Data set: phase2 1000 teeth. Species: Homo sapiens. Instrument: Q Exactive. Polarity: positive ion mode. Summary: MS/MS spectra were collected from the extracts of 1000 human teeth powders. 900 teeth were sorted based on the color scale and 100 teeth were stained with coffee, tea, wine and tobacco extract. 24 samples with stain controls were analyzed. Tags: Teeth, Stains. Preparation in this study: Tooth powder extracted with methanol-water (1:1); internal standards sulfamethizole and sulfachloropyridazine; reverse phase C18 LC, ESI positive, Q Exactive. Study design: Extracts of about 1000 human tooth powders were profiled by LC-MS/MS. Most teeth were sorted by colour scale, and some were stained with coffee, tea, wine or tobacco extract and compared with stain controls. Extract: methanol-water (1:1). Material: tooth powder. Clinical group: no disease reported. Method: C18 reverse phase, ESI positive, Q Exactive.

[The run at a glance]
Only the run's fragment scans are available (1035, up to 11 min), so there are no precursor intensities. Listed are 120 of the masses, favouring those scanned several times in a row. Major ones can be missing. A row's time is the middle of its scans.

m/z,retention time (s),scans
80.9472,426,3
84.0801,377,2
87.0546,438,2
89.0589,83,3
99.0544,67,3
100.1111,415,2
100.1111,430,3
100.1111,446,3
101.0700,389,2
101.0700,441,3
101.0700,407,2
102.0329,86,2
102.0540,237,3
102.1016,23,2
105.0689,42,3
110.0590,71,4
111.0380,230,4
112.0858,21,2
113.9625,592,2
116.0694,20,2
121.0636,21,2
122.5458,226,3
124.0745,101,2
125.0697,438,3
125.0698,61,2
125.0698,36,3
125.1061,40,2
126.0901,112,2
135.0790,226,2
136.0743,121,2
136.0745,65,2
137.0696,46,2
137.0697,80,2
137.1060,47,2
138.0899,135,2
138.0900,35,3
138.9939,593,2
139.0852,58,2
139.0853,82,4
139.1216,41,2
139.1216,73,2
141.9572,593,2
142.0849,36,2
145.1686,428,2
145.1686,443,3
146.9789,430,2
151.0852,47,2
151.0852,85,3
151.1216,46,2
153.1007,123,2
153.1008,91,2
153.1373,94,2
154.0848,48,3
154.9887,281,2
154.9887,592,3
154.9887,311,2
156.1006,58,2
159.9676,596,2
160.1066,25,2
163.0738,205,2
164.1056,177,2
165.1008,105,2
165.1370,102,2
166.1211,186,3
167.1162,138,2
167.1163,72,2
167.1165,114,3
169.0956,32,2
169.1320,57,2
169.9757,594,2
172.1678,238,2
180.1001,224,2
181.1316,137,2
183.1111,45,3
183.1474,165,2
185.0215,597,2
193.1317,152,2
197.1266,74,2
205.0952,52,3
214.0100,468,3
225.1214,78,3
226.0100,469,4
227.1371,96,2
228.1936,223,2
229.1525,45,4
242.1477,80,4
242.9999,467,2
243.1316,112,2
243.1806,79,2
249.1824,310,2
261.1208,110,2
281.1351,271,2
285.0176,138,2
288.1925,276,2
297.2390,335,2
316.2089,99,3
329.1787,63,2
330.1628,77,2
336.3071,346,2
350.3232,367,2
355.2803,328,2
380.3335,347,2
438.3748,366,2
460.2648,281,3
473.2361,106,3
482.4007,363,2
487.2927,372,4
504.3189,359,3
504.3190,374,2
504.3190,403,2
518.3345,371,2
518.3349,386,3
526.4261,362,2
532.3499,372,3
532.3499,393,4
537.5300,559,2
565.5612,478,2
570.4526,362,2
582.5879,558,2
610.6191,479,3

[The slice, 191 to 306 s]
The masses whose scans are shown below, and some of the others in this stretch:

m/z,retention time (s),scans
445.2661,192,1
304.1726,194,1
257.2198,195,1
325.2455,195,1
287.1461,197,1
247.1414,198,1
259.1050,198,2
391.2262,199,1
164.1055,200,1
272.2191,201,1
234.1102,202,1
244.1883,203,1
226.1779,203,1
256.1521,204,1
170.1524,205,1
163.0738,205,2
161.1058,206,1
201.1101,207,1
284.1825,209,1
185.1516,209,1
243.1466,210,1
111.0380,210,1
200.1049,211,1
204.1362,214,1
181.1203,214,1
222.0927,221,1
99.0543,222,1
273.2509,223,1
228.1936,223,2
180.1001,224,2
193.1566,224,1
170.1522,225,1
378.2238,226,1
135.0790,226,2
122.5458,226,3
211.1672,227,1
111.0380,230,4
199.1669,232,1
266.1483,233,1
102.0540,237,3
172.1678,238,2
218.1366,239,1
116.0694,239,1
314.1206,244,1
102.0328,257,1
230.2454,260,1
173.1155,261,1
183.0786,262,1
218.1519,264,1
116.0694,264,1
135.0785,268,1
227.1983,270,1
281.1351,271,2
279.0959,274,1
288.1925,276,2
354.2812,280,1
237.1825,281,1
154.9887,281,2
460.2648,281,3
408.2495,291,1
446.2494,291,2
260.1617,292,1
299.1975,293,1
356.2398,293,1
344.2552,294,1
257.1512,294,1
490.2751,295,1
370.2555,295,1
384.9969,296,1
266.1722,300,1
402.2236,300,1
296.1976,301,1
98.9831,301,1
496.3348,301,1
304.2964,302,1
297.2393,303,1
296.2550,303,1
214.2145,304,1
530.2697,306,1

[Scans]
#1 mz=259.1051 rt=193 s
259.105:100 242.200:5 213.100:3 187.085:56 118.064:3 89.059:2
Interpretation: Ion formula probably C14H15N2O3+.
Peaks: 259.105 = C14H15N2O3+ (precursor); 213.100 = C13H13N2O+ (CH2O2 lost); 187.085 = C11H11N2O+ (C3H4O2 lost); 118.064 = C8H8N+ (C6H7NO3 lost)

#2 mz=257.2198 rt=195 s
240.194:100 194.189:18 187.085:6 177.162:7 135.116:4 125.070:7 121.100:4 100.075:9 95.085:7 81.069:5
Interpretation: Ion C14H29N2O2+, likely [M+H]+ of C14H28N2O2; structure open. Class: Fatty Acyls.
Peaks: 240.194 = C14H26NO2+ (NH3 lost); 194.189 = C13H24N+ (CH5NO2 lost); 177.162 = C13H21+; 135.116 = C10H15+; 125.070 = C6H9N2O+; 121.100 = C9H13+; 100.075 = C5H10NO+ (C9H19NO lost); 95.085 = C7H11+ (C7H18N2O2 lost); 81.069 = C6H9+ (C8H20N2O2 lost)
Ranked candidates: tetradecanediamide, NC(=O)CCCCCCCCCCCCC(N)=O as [M+H]+ 0.44; 13-cyanotridecanoic acid, N#CCCCCCCCCCCCCC(=O)O as [M+NH4]+ 0.07; none of these 0.49

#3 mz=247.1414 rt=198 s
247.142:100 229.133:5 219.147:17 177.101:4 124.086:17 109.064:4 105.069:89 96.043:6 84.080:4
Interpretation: Composition C14H19N2O2+; not identified further.
Peaks: 247.142 = C14H19N2O2+ (precursor); 219.147 = C13H19N2O+ (CO lost); 177.101 = C10H13N2O+ (C4H6O lost); 109.064 = C7H9O+ (C7H10N2O lost); 105.069 = C8H9+ (C6H10N2O2 lost); 96.043 = C5H6NO+ (C9H13NO lost); 84.080 = C5H10N+ (C9H9NO2 lost)

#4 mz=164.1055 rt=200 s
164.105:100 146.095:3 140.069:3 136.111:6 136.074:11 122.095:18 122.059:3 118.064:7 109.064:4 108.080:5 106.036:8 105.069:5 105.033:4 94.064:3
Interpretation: Composition C10H14NO+; not identified further.
Peaks: 164.105 = C10H14NO+ (precursor); 146.095 = C10H12N+ (H2O lost); 136.111 = C9H14N+ (CO lost); 136.074 = C8H10NO+ (C2H4 lost); 122.095 = C8H12N+ (C2H2O lost); 122.059 = C7H8NO+ (C3H6 lost); 118.064 = C8H8N+ (C2H6O lost); 109.064 = C7H9O+ (C3H5N lost); 108.080 = C7H10N+ (C3H4O lost); 105.069 = C8H9+ (C2H5NO lost); 105.033 = C7H5O+ (C3H9N lost); 94.064 = C6H8N+ (C4H6O lost)

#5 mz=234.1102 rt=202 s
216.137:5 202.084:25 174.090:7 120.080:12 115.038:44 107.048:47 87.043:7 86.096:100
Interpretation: Composition C13H16NO3+; not identified further.
Peaks: 202.084 = C12H12NO2+ (CH4O lost); 174.090 = C11H12NO+ (C2H4O2 lost); 120.080 = C8H10N+ (C5H6O3 lost); 115.038 = C5H7O3+ (C8H9N lost); 107.048 = C7H7O+ (C6H9NO2 lost); 87.043 = C4H7O2+ (C9H9NO lost); 86.096 = C5H12N+ (C8H4O3 lost)
Ranked candidates for C13H15NO3 [M+H]+: methyl 4-(2,3-dihydroindol-1-yl)-4-oxobutanoate, COC(=O)CCC(=O)N1CCc2ccccc21 0.18; COC(=O)CCC(=O)NC=Cc1ccccc1 (in silico) 0.06; none of these 0.76

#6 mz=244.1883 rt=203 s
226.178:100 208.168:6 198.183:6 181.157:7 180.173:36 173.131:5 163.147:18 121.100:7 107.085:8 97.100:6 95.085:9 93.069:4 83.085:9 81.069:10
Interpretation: Ion C13H26NO3+, likely [M+H]+ of C13H25NO3; structure open. Class: Fatty Acyls.
Peaks: 226.178 = C13H24NO2+ (H2O lost); 208.168 = C13H22NO+ (2 H2O lost); 198.183 = C12H24NO+ (CH2O2 lost); 181.157 = C12H21O+ (CH5NO2 lost); 180.173 = C12H22N+ (CH2O2 + H2O lost); 173.131 = C13H17+; 163.147 = C12H19+; 121.100 = C9H13+; 107.085 = C8H11+; 97.100 = C7H13+ (C6H13NO3 lost); 95.085 = C7H11+ (C6H15NO3 lost); 93.069 = C7H9+; 83.085 = C6H11+ (C7H15NO3 lost); 81.069 = C6H9+ (C7H17NO3 lost)
Ranked candidates for C13H25NO3 [M+H]+: 13-amino-13-oxotridecanoic acid, NC(=O)CCCCCCCCCCCC(=O)O (in silico) 0.21; none of these 0.79

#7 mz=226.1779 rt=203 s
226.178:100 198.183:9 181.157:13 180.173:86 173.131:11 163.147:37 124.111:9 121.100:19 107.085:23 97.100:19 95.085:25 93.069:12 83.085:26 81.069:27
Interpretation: Elutes with scan 6, and together they fit one molecule, C13H25NO3, as [M+H]+ there and [M+H-H2O]+ here. That would make the ion C13H24NO2+.
Peaks: 226.178 = C13H24NO2+ (precursor); 181.157 = C12H21O+ (CH3NO lost); 180.173 = C12H22N+ (CH2O2 lost); 173.131 = C13H17+ (2 H2O + NH3 lost); 163.147 = C12H19+ (CH5NO2 lost); 124.111 = C8H14N+ (C5H10O2 lost); 121.100 = C9H13+ (C4H11NO2 lost); 107.085 = C8H11+ (C5H13NO2 lost); 97.100 = C7H13+ (C6H11NO2 lost); 95.085 = C7H11+ (C6H13NO2 lost); 93.069 = C7H9+ (C6H15NO2 lost); 83.085 = C6H11+ (C7H13NO2 lost); 81.069 = C6H9+ (C7H15NO2 lost)

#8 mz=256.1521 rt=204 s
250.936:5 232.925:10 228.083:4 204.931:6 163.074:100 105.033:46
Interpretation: Ion C13H22NO4+, likely [M+NH4]+ of C13H18O4; structure open. Class: Benzene and substituted derivatives.
Peaks: 163.074 = C10H11O2+; 105.033 = C7H5O+
Ranked candidates for C13H18O4 [M+NH4]+: 1-(1-hydroxypropan-2-yloxy)propan-2-yl benzoate, CC(CO)OCC(C)OC(=O)c1ccccc1 0.13; 1-(2-hydroxypropoxy)propan-2-yl benzoate, CC(O)COCC(C)OC(=O)c1ccccc1 0.10; 2-(2-hydroxypropoxy)propyl benzoate, CC(O)COC(C)COC(=O)c1ccccc1 0.08; 2-(1-hydroxypropan-2-yloxy)propyl benzoate, CC(CO)OC(C)COC(=O)c1ccccc1 0.05; none of these 0.64

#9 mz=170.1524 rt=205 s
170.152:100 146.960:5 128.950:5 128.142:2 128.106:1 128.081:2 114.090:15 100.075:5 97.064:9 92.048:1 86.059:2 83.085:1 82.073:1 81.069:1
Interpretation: Ion C10H20NO+, likely [M+H]+ of C10H19NO; structure open.
Peaks: 170.152 = C10H20NO+ (precursor); 128.142 = C8H18N+ (C2H2O lost); 128.106 = C7H14NO+ (C3H6 lost); 114.090 = C6H12NO+ (C4H8 lost); 100.075 = C5H10NO+ (C5H10 lost); 97.064 = C6H9O+ (C4H11N lost); 86.059 = C4H8NO+ (C6H12 lost); 83.085 = C6H11+ (C4H9NO lost); 81.069 = C6H9+ (C4H11NO lost)
Ranked candidates for C10H19NO [M+H]+: N-(2-methylpropyl)hex-2-enamide, CCCC=CC(=O)NCC(C)C 0.27; none of these 0.73

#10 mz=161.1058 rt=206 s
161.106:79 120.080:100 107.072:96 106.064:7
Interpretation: Composition C10H13N2+; not identified further.
Peaks: 161.106 = C10H13N2+ (precursor); 120.080 = C8H10N+ (C2H3N lost); 107.072 = C7H9N+•; 106.064 = C7H8N+ (C3H5N lost)

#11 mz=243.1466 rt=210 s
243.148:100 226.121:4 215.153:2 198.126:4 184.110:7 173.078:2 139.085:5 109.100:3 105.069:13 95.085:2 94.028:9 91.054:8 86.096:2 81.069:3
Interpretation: Ion C15H19N2O+, likely [M+H]+ of C15H18N2O; structure open.
Peaks: 243.148 = C15H19N2O+ (precursor); 226.121 = C15H16NO+ (NH3 lost); 215.153 = C14H19N2+ (CO lost); 198.126 = C14H16N+ (CH3NO lost); 184.110 = C13H14N+ (C2H5NO lost); 139.085 = C7H11N2O+ (C8H8 lost); 109.100 = C8H13+ (C7H6N2O lost); 105.069 = C8H9+ (C7H10N2O lost); 95.085 = C7H11+ (C8H8N2O lost); 94.028 = C5H4NO+ (C10H15N lost); 91.054 = C7H7+ (C8H12N2O lost); 86.096 = C5H12N+ (C10H7NO lost); 81.069 = C6H9+ (C9H10N2O lost)

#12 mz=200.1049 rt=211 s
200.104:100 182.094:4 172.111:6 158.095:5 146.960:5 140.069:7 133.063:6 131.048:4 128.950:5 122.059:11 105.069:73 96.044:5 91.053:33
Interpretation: Ion C13H14NO+, likely [M+H]+ of C13H13NO; structure open.
Peaks: 200.104 = C13H14NO+ (precursor); 182.094 = C13H12N+ (H2O lost); 172.111 = C12H14N+ (CO lost); 158.095 = C11H12N+ (C2H2O lost); 133.063 = C9H9O+ (C4H5N lost); 131.048 = C9H7O+ (C4H7N lost); 122.059 = C7H8NO+ (C6H6 lost); 105.069 = C8H9+ (C5H5NO lost); 96.044 = C5H6NO+ (C8H8 lost); 91.053 = C7H7+ (C6H7NO lost)
Ranked candidates for C13H13NO [M+H]+: 3-phenyl-1-(1H-pyrrol-2-yl)propan-1-one, O=C(CCc1ccccc1)c1ccc[nH]1 0.33; 3-Phenyl-1-(pyrrol-1-yl)propan-1-one, O=C(CCc1ccccc1)n1cccc1 0.04; none of these 0.63

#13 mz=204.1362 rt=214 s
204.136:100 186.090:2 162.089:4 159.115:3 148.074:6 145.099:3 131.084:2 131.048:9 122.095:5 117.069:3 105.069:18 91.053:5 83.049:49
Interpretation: Ion C13H18NO+, likely [M+H]+ of C13H17NO; structure open.
Peaks: 204.136 = C13H18NO+ (precursor); 162.089 = C10H12NO+ (C3H6 lost); 159.115 = C12H15+ (CH3NO lost); 148.074 = C9H10NO+ (C4H8 lost); 145.099 = C11H13+ (C2H5NO lost); 131.084 = C10H11+ (C3H7NO lost); 131.048 = C9H7O+ (C4H11N lost); 122.095 = C8H12N+ (C5H6O lost); 117.069 = C9H9+ (C4H9NO lost); 105.069 = C8H9+ (C5H9NO lost); 91.053 = C7H7+ (C6H11NO lost); 83.049 = C5H7O+ (C8H11N lost)

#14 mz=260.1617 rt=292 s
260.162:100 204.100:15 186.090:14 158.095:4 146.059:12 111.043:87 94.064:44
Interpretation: Composition C16H22NO2+; not identified further. Class: Benzene and substituted derivatives.
Peaks: 260.162 = C16H22NO2+ (precursor); 204.100 = C12H14NO2+ (C4H8 lost); 186.090 = C12H12NO+ (C4H10O lost); 158.095 = C11H12N+ (C5H10O2 lost); 146.059 = C9H8NO+ (C7H14O lost); 111.043 = C6H7O2+ (C10H15N lost); 94.064 = C6H8N+ (C10H14O2 lost)

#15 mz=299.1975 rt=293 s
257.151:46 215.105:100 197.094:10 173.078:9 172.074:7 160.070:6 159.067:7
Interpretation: Ion C20H27O2+, likely [M+H]+ of C20H26O2; structure open.
Peaks: 257.151 = C17H21O2+ (C3H6 lost); 215.105 = C14H15O2+ (C6H12 lost); 197.094 = C14H13O+ (C6H14O lost)
Ranked candidates for C20H26O2 [M+H]+: Cc1cc(O)c(C(C)C)cc1-c1cc(C(C)C)c(O)cc1C 0.27; Cc1cc(O)c(-c2c(O)cc(C)cc2C(C)C)c(C(C)C)c1 0.06; Cc1cc(-c2cc(C)cc(C(C)C)c2O)c(O)c(C(C)C)c1 0.06; Cc1cc(-c2cc(C)c(O)cc2C(C)C)c(C(C)C)cc1O 0.05; Cc1cc(-c2cc(C)c(O)c(C(C)C)c2)cc(C(C)C)c1O 0.04; none of these 0.52

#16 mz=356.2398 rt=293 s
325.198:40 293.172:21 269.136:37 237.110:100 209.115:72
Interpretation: Ion C19H34NO5+, likely [M+NH4]+ of C19H30O5; structure open. A better scan would help confirm this.
Peaks: 325.198 = C18H29O5+ (CH5N lost); 293.172 = C17H25O4+; 269.136 = C14H21O5+ (C5H13N lost); 209.115 = C12H17O3+ (C7H17NO2 lost)

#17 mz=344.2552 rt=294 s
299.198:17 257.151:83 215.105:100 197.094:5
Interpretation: Ion formula probably C22H34NO2+.
Peaks: 299.198 = C20H27O2+ (C2H7N lost); 257.151 = C17H21O2+ (C5H13N lost); 215.105 = C14H15O2+ (C8H19N lost)

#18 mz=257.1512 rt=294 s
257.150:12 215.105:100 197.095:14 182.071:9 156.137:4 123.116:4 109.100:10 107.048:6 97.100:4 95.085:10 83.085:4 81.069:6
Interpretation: Composition C17H21O2+; not identified further.
Peaks: 257.150 = C17H21O2+ (precursor); 215.105 = C14H15O2+ (C3H6 lost); 197.095 = C14H13O+ (C3H8O lost); 123.116 = C9H15+ (C8H6O2 lost); 109.100 = C8H13+ (C9H8O2 lost); 107.048 = C7H7O+ (C10H14O lost); 97.100 = C7H13+ (C10H8O2 lost); 95.085 = C7H11+ (C10H10O2 lost); 83.085 = C6H11+ (C11H10O2 lost); 81.069 = C6H9+ (C11H12O2 lost)

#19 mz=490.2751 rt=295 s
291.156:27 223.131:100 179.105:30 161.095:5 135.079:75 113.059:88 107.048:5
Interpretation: Ion C27H40NO7+, likely [M+NH4]+ of C27H36O7; structure open. Class: Benzene and substituted derivatives.
Peaks: 291.156 = C17H23O4+ (C10H17NO3 lost); 223.131 = C13H19O3+; 179.105 = C11H15O2+; 161.095 = C11H13O+; 135.079 = C9H11O+; 113.059 = C6H9O2+; 107.048 = C7H7O+

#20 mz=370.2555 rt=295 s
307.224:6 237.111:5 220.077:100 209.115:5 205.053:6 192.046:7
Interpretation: Composition C20H36NO5+; not identified further. A better scan would help confirm this. Some main peaks are unassigned, so the spectrum may be mixed.

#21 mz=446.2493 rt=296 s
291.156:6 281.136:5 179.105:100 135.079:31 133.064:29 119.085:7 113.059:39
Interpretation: Composition C25H36NO6+; not identified further. Class: Benzene and substituted derivatives.
Peaks: 291.156 = C17H23O4+ (C8H13NO2 lost); 281.136 = C15H21O5+ (C10H15NO lost); 179.105 = C11H15O2+; 135.079 = C9H11O+; 133.064 = C9H9O+; 119.085 = C9H11+; 113.059 = C6H9O2+

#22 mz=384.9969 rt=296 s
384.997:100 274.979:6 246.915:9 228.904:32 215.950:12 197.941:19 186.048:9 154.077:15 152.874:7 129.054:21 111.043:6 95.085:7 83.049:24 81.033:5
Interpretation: Likely inorganic or metal-containing ion.

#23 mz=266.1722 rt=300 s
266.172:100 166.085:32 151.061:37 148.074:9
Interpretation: Ion C15H24NO3+, likely [M+H]+ of C15H23NO3; structure open. Class: Benzene and substituted derivatives.
Peaks: 266.172 = C15H24NO3+ (precursor); 166.085 = C9H12NO2+ (C6H12O lost); 151.061 = C8H9NO2+•; 148.074 = C9H10NO+ (C6H14O2 lost)
Ranked candidates for C15H23NO3 [M+H]+: 2-butoxyethyl 4-(dimethylamino)benzoate, CCCCOCCOC(=O)c1ccc(N(C)C)cc1 0.46; 6-hydroxyhexyl 4-(dimethylamino)benzoate, CN(C)c1ccc(C(=O)OCCCCCCO)cc1 0.23; none of these 0.31

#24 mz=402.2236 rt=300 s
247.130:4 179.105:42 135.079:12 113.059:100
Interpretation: Ion C23H32NO5+, likely [M+NH4]+ of C23H28O5; structure open. Class: Benzene and substituted derivatives.
Peaks: 247.130 = C15H19O3+ (C8H13NO2 lost); 179.105 = C11H15O2+; 135.079 = C9H11O+; 113.059 = C6H9O2+
Ranked candidates for C23H28O5 [M+NH4]+: C=C(C)C(=O)OCCOc1ccc(C(C)(C)c2ccc(OCCO)cc2)cc1 (in silico) 0.20; none of these 0.80

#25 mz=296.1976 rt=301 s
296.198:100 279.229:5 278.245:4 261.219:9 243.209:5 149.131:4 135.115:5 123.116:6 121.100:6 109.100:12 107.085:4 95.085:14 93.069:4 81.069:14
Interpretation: Ion formula probably C20H26NO+. A better scan would help confirm this.
Peaks: 296.198 = C20H26NO+ (precursor); 149.131 = C11H17+ (C9H9NO lost); 135.115 = C10H15+ (C10H11NO lost); 123.116 = C9H15+ (C11H11NO lost); 121.100 = C9H13+ (C11H13NO lost); 109.100 = C8H13+ (C12H13NO lost); 107.085 = C8H11+ (C12H15NO lost); 95.085 = C7H11+; 93.069 = C7H9+; 81.069 = C6H9+

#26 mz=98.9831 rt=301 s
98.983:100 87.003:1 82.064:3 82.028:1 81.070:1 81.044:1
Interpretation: Ion formula probably H4O4P+. May be an in-source fragment.

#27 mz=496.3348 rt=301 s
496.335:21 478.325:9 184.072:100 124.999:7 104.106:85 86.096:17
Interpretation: Lipid: LPC 16:0 (C24H50NO7P, [M+H]+).
Peaks: 496.335 = C24H51NO7P+ (precursor); 478.325 = C24H49NO6P+ (H2O lost); 184.072 = C5H15NO4P+; 124.999 = C2H6O4P+; 104.106 = C5H14NO+; 86.096 = C5H12N+

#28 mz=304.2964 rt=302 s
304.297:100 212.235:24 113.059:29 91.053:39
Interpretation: Benzododecinium, CCCCCCCCCCCC[N+](C)(C)Cc1ccccc1 or a close isomer (C21H38N, [M]+). Class: Benzene and substituted derivatives.
Peaks: 304.297 = C21H38N+ (precursor); 212.235 = C14H30N+ (C7H8 lost); 91.053 = C7H7+

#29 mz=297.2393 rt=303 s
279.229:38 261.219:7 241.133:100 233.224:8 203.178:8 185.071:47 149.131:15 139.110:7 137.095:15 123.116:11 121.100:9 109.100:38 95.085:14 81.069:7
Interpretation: Ion C18H33O3+, likely [M+H]+ of C18H32O3; structure open.

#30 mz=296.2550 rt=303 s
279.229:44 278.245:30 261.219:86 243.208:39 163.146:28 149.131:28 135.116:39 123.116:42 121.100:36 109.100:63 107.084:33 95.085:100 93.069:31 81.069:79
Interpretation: Composition C18H34NO2+; not identified further.
Peaks: 279.229 = C18H31O2+ (NH3 lost); 278.245 = C18H32NO+ (H2O lost); 261.219 = C18H29O+ (H2O + NH3 lost); 243.208 = C18H27+ (2 H2O + NH3 lost); 163.146 = C12H19+ (C6H15NO2 lost); 149.131 = C11H17+ (C7H17NO2 lost); 135.116 = C10H15+ (C8H19NO2 lost); 123.116 = C9H15+ (C9H19NO2 lost); 121.100 = C9H13+ (C9H21NO2 lost); 109.100 = C8H13+ (C10H21NO2 lost); 107.084 = C8H11+ (C10H23NO2 lost); 95.085 = C7H11+; 93.069 = C7H9+; 81.069 = C6H9+

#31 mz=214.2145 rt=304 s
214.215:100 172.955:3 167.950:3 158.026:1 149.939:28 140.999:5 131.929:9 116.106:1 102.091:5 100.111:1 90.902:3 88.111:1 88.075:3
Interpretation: Ion formula probably C13H28NO+.

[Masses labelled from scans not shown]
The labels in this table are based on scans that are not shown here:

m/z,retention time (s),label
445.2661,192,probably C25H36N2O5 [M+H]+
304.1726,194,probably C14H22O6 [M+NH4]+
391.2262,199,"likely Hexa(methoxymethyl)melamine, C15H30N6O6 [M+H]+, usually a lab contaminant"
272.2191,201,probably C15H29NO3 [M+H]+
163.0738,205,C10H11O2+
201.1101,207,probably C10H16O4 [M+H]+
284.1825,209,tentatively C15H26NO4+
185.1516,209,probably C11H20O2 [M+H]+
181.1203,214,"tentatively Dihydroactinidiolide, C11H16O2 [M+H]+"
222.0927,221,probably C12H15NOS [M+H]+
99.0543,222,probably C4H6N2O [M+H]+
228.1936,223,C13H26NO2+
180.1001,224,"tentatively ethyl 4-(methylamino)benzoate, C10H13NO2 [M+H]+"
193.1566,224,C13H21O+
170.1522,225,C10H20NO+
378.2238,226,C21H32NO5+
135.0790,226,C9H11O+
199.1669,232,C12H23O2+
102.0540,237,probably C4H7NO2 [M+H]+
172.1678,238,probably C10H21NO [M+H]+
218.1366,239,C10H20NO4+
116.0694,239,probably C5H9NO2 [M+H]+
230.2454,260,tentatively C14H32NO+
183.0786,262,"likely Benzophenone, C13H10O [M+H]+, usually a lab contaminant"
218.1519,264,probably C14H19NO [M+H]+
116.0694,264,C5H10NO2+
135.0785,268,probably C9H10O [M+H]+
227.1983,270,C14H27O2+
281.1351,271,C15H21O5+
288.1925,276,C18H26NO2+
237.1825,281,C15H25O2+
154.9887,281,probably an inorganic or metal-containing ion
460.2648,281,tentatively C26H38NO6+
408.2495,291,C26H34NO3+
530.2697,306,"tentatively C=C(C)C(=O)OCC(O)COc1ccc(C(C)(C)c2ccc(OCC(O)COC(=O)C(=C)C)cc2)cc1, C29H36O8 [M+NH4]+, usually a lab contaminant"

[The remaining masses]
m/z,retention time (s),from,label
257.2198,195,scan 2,probably C14H28N2O2 [M+H]+
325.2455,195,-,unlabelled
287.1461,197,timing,probably [M+H]+ of the molecule that gives 304.1726 (C14H22O6)
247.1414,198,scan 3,C14H19N2O2+
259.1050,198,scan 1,tentatively C14H15N2O3+
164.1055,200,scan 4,C10H14NO+
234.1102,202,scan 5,C13H16NO3+
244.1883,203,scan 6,probably C13H25NO3 [M+H]+
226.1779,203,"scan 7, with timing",probably [M+H-H2O]+ of the molecule that gives 244.1883 (C13H25NO3)
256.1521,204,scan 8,probably C13H18O4 [M+NH4]+
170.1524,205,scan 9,probably C10H19NO [M+H]+
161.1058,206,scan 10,C10H13N2+
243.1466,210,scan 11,probably C15H18N2O [M+H]+
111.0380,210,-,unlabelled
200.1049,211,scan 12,probably C13H13NO [M+H]+
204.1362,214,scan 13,probably C13H17NO [M+H]+
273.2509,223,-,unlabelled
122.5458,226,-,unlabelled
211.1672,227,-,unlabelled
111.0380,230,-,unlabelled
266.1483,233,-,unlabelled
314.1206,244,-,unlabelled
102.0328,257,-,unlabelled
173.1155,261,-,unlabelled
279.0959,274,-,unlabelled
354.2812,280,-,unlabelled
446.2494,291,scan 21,C25H36NO6+
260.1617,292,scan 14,C16H22NO2+
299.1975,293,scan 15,probably C20H26O2 [M+H]+
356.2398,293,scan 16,probably C19H30O5 [M+NH4]+
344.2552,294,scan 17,tentatively C22H34NO2+
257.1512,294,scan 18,C17H21O2+
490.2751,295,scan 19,probably C27H36O7 [M+NH4]+
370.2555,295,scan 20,probably C20H36NO5+ (the spectrum may be mixed)
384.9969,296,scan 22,probably an inorganic or metal-containing ion
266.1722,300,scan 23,probably C15H23NO3 [M+H]+
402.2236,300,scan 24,probably C23H28O5 [M+NH4]+
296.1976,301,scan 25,tentatively C20H26NO+
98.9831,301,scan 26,tentatively H4O4P+
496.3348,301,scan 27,"LPC 16:0, C24H50NO7P [M+H]+"
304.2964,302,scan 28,"Benzododecinium or an isomer, C21H38N [M]+, usually a lab contaminant"
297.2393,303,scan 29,probably C18H32O3 [M+H]+
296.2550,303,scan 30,C18H34NO2+
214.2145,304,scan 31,tentatively C13H28NO+

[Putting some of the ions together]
- At 194 s, 2 masses probably come from one molecule, C14H22O6: 304.1726 [M+NH4]+ and 287.1461 [M+H]+.
- At 203 s, 2 masses probably come from one molecule, C13H25NO3: 244.1883 [M+H]+ and 226.1779 [M+H-H2O]+.